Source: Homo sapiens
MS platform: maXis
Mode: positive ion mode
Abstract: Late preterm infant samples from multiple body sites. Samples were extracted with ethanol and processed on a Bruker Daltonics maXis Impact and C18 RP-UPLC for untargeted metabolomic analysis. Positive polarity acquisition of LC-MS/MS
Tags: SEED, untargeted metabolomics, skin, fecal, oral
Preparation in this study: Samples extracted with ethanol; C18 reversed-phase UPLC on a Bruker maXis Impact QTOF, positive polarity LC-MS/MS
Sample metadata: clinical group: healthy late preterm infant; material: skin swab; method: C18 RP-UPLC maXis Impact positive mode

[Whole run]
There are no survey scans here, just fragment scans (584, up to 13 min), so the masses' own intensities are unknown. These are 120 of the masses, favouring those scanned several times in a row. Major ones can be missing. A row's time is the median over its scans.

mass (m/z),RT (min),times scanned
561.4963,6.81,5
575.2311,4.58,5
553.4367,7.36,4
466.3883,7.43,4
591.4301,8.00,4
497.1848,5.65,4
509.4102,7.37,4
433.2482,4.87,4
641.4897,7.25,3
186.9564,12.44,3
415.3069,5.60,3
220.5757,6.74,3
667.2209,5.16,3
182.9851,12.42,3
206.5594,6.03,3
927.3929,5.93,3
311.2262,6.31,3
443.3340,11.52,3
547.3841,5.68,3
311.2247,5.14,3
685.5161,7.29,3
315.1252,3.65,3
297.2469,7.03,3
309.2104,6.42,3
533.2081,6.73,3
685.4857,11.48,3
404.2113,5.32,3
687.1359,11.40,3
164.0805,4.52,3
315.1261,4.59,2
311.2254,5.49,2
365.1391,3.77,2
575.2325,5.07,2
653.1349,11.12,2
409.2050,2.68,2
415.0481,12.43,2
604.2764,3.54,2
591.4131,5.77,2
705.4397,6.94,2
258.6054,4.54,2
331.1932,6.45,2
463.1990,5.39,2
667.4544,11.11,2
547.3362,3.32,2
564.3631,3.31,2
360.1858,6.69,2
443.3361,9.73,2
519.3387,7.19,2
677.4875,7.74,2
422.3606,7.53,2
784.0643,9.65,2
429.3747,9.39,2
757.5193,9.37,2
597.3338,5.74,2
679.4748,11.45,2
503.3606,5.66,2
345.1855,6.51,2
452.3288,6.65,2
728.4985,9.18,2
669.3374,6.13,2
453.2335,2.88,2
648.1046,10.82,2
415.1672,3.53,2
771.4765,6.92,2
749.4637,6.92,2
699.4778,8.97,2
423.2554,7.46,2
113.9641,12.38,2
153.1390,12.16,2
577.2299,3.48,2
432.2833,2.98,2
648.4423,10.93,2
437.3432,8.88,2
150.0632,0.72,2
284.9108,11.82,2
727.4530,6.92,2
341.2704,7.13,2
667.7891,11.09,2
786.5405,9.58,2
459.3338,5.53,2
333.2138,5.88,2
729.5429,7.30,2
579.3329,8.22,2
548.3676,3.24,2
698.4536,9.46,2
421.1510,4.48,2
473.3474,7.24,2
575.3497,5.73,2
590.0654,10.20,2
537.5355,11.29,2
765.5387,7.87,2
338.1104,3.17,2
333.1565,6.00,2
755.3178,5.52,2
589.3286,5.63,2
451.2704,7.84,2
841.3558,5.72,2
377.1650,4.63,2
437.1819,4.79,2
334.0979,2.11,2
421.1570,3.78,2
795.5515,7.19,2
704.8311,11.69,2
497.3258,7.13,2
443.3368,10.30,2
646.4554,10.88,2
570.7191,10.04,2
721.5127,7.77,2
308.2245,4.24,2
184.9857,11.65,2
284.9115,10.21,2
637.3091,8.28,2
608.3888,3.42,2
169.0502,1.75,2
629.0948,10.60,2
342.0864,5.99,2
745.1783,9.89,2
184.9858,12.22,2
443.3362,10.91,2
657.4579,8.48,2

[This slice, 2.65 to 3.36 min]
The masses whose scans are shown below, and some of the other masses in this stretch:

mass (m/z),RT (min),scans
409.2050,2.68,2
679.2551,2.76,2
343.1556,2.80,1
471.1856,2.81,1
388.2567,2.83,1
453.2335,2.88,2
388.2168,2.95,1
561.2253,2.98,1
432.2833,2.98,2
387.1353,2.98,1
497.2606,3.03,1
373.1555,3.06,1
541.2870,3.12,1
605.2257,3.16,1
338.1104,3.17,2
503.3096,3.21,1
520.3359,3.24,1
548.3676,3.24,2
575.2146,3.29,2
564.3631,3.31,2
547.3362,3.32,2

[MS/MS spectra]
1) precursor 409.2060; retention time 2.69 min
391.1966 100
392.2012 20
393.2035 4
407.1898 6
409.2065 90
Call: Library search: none. Ranked ion formulas (unconfirmed): C23H29N4OS+ 0.17. Precursor loses H2O to 391.1966.

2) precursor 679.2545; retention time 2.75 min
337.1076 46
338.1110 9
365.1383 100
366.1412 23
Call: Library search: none. Ranked ion formulas (unconfirmed): C40H39O10+ 0.17; C33H43O15+ 0.14.

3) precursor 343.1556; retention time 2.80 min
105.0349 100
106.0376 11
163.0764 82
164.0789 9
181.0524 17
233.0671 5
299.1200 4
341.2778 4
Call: Tentatively Di(propylene glycol) dibenzoate, CC(COCC(C)OC(=O)c1ccccc1)OC(=O)c1ccccc1 (C20H22O5, [M+H]+).
Fragment ions:
  m/z 163.0764 C10H11O2+ (C10H12O3 lost)
  m/z 105.0349 C7H5O+
Possible structures for C20H22O5 [M+H]+ (probability):
  Di(propylene glycol) dibenzoate, CC(COCC(C)OC(=O)c1ccccc1)OC(=O)c1ccccc1 (0.60)
  2-(2-benzoyloxypropoxy)propyl benzoate, CC(COC(=O)c1ccccc1)OCC(C)OC(=O)c1ccccc1 (0.11)
  3-(3-benzoyloxypropoxy)propyl benzoate, O=C(OCCCOCCCOC(=O)c1ccccc1)c1ccccc1 (0.10)
  2-(1-benzoyloxypropan-2-yloxy)propyl benzoate, CC(COC(=O)c1ccccc1)OC(C)COC(=O)c1ccccc1 (0.09)
  not listed (0.10)

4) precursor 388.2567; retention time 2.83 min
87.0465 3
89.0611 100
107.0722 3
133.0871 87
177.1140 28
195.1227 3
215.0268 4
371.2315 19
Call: [M+NH4]+ of C16H34O9, probably Octaethylene glycol, OCCOCCOCCOCCOCCOCCOCCOCCO. Class: Organooxygen compounds.
Fragment ions:
  m/z 371.2315 C16H35O9+ (NH3 lost)
  m/z 177.1140 C8H17O4+ (piece *CCOCCOCCOCCO)
  m/z 133.0871 C6H13O3+ (piece *CCOCCOCCO)
  m/z 89.0611 C4H9O2+ (piece *CCOCCO)
Possible structures for C16H34O9 [M+NH4]+ (probability):
  Octaethylene glycol, OCCOCCOCCOCCOCCOCCOCCOCCO (0.90)
  not listed (0.10)

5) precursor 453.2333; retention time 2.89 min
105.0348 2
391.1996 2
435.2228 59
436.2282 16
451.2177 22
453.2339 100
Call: C19H34N4NaO7+; most likely C19H34N4O7 as [M+Na]+. No structure assigned. This ion alone may not settle the call.
Fragment ions:
  m/z 453.2339 C19H34N4NaO7+ precursor
  m/z 435.2228 C19H32N4NaO6+ (H2O lost)

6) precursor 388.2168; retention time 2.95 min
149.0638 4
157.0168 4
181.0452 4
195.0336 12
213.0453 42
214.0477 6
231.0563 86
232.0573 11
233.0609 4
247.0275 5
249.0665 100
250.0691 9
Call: Likely metal adduct ion.

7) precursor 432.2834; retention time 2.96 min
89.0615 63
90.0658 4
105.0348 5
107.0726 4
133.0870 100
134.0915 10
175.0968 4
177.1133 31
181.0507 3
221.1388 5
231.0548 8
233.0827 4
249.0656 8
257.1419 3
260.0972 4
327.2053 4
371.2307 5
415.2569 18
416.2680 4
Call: [M+NH4]+ of C18H38O10, probably Nonaethylene glycol, OCCOCCOCCOCCOCCOCCOCCOCCOCCO.
Fragment ions:
  m/z 415.2569 C18H39O10+ (NH3 lost)
  m/z 371.2307 C16H35O9+ (piece *OCCOCCOCCOCCOCCOCCOCCOCCO)
  m/z 221.1388 C10H21O5+ (piece *CCOCCOCCOCCOCCO)
  m/z 177.1133 C8H17O4+ (piece *CCOCCOCCOCCO)
  m/z 133.0870 C6H13O3+ (piece *CCOCCOCCO)
  m/z 105.0348 C7H5O+
  m/z 89.0615 C4H9O2+ (piece *CCOCCO)
Possible structures for C18H38O10 [M+NH4]+ (probability):
  Nonaethylene glycol, OCCOCCOCCOCCOCCOCCOCCOCCOCCO (0.86)
  not listed (0.14)

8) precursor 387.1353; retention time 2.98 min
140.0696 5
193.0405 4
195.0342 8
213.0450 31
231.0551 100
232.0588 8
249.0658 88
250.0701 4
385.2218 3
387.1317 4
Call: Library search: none. Ranked ion formulas (unconfirmed): C20H20FN2O5+ 0.09.

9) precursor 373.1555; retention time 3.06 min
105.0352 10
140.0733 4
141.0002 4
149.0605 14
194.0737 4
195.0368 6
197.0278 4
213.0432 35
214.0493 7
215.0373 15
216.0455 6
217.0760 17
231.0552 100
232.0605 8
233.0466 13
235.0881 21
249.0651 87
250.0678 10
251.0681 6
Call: Likely metal adduct ion.

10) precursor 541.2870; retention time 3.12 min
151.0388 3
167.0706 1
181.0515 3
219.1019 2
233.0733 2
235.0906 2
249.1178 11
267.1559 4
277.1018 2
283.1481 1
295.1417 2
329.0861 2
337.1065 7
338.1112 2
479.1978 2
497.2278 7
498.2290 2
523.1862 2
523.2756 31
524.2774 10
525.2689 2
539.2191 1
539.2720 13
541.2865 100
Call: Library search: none. Ranked ion formulas (unconfirmed): C25H41N4O9+ 0.23. Precursor loses H2O to 523.2756.

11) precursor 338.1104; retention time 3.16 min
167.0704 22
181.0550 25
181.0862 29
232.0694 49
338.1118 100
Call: Tentatively Diethylene glycol dibenzoate, O=C(OCCOCCOC(=O)c1ccccc1)c1ccccc1 (C18H18O5, [M+Na]+). What was isolated is the M+1 isotope of that ion.

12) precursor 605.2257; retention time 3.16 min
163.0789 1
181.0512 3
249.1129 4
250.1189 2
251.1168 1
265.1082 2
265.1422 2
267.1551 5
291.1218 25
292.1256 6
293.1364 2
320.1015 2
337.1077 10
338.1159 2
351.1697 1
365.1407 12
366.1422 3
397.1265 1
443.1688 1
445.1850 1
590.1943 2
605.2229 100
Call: Ion formula probably C28H38NaO13+.
Fragment ions:
  m/z 605.2229 C28H38NaO13+ precursor
  m/z 443.1688 C22H28NaO8+ (C6H10O5 lost)
  m/z 397.1265 C20H22NaO7+
  m/z 351.1697 C15H27O9+
  m/z 267.1551 C13H24NaO4+
  m/z 181.0512 C9H9O4+
Possible structures for C28H38O13 [M+Na]+ (probability):
  Lyoniresinol 9'-glucoside, COc1cc(C2c3c(cc(OC)c(O)c3OC)CC(CO)C2COC2OC(CO)C(O)C(O)C2O)cc(OC)c1O (0.21)
  not listed (0.79)

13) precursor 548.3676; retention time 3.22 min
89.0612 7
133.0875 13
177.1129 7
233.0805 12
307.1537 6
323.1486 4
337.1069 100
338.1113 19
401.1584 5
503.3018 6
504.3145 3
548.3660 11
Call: Ion formula probably C24H54NO12+. This scan alone may not settle the call. Some main peaks are unassigned, so the spectrum may be mixed.

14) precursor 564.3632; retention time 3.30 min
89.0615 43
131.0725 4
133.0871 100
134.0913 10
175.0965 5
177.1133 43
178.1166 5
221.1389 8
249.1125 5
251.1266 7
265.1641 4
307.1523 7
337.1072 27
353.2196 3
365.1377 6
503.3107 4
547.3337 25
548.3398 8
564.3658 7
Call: [M+NH4]+ of C24H50O13: dodecaethylene glycol, OCCOCCOCCOCCOCCOCCOCCOCCOCCOCCOCCOCCO.
Fragment ions:
  m/z 564.3658 C24H54NO13+ precursor
  m/z 547.3337 C24H51O13+ (NH3 lost)
  m/z 265.1641 C12H25O6+ (piece *CCOCCOCCOCCOCCOCCO)
  m/z 251.1266 C14H19O4+
  m/z 249.1125 C14H17O4+
  m/z 221.1389 C10H21O5+ (piece *CCOCCOCCOCCOCCO)
  m/z 177.1133 C8H17O4+ (piece *CCOCCOCCOCCO)
  m/z 175.0965 C8H15O4+
  m/z 133.0871 C6H13O3+ (piece *CCOCCOCCO)
  m/z 89.0615 C4H9O2+ (piece *CCOCCO)
Possible structures for C24H50O13 [M+NH4]+ (probability):
  dodecaethylene glycol, OCCOCCOCCOCCOCCOCCOCCOCCOCCOCCOCCOCCO (0.93)
  not listed (0.07)

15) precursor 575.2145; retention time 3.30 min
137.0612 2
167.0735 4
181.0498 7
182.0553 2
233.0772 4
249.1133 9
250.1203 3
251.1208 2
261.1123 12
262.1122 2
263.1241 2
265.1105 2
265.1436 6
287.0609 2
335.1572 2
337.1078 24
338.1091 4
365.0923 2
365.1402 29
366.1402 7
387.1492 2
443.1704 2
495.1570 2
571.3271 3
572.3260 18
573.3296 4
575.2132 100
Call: [M+Na]+ of C27H36O12; probably Lyoniside, COc1cc(C2c3c(cc(OC)c(O)c3OC)CC(CO)C2COC2OCC(O)C(O)C2O)cc(OC)c1O or a near isomer. This scan alone may not settle the call.
Fragment ions:
  m/z 575.2132 C27H36NaO12+ precursor
  m/z 387.1492 C14H27O12+ (C13H9Na lost)
  m/z 287.0609 C8H15O11+
  m/z 265.1105 C14H17O5+
  m/z 263.1241 C13H20NaO4+
  m/z 249.1133 C14H17O4+
  m/z 233.0772 C11H14NaO4+
  m/z 181.0498 C9H9O4+
  m/z 137.0612 C8H9O2+
Possible structures for C27H36O12 [M+Na]+ (probability):
  Lyoniside, COc1cc(C2c3c(cc(OC)c(O)c3OC)CC(CO)C2COC2OCC(O)C(O)C2O)cc(OC)c1O (0.21)
  COc1cc(C2c3c(cc(OC)c(OC4OCC(O)C(O)C4O)c3OC)CC(CO)C2CO)cc(OC)c1O (0.04)
  not listed (0.75)

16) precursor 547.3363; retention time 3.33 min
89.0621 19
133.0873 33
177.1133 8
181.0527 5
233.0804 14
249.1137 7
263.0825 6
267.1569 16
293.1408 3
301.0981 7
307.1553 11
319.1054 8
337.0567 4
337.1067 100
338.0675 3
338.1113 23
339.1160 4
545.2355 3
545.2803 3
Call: Appears at about the same time as scan 14, and together they fit one molecule, C24H50O13, as [M+NH4]+ there and [M+H]+ here. So this ion is probably C24H51O13+.

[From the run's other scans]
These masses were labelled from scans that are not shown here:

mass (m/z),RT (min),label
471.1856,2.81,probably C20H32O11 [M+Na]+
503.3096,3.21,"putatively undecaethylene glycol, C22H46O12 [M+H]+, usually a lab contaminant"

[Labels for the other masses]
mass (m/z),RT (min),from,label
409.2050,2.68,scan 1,unknown
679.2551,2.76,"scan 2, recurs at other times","unknown (perhaps background, or a peak's tail)"
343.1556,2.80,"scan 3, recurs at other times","tentatively Di(propylene glycol) dibenzoate, C20H22O5 [M+H]+, usually a lab contaminant (perhaps background, or a peak's tail)"
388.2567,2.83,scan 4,"likely Octaethylene glycol, C16H34O9 [M+NH4]+, usually a lab contaminant"
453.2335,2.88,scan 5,probably C19H34N4O7 [M+Na]+
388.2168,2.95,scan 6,probably a metal adduct ion
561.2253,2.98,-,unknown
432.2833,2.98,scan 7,"likely Nonaethylene glycol, C18H38O10 [M+NH4]+, usually a lab contaminant"
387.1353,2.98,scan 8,unknown
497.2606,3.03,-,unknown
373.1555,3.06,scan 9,probably a metal adduct ion
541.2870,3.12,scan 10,unknown
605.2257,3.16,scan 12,tentatively C28H38NaO13+
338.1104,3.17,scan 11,perhaps an isotope peak of C18H18NaO5+
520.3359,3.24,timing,"probably [M+NH4]+ of the molecule that gives 503.3096 (putatively undecaethylene glycol), usually a lab contaminant"
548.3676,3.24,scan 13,tentatively C24H54NO12+ (the spectrum may be mixed)
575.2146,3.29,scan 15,"likely Lyoniside or an isomer, C27H36O12 [M+Na]+"
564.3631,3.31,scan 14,"dodecaethylene glycol, C24H50O13 [M+NH4]+, usually a lab contaminant"
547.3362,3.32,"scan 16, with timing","probably [M+H]+ of the molecule that gives 564.3631 (dodecaethylene glycol), usually a lab contaminant"

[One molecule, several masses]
- At 3.21 min, 2 masses probably come from one molecule, putatively undecaethylene glycol (C22H46O12), usually a lab contaminant: 503.3096 [M+H]+ and 520.3359 [M+NH4]+.
- At 3.31 min, 2 masses probably come from one molecule, dodecaethylene glycol (C24H50O13), usually a lab contaminant: 564.3631 [M+NH4]+ and 547.3362 [M+H]+.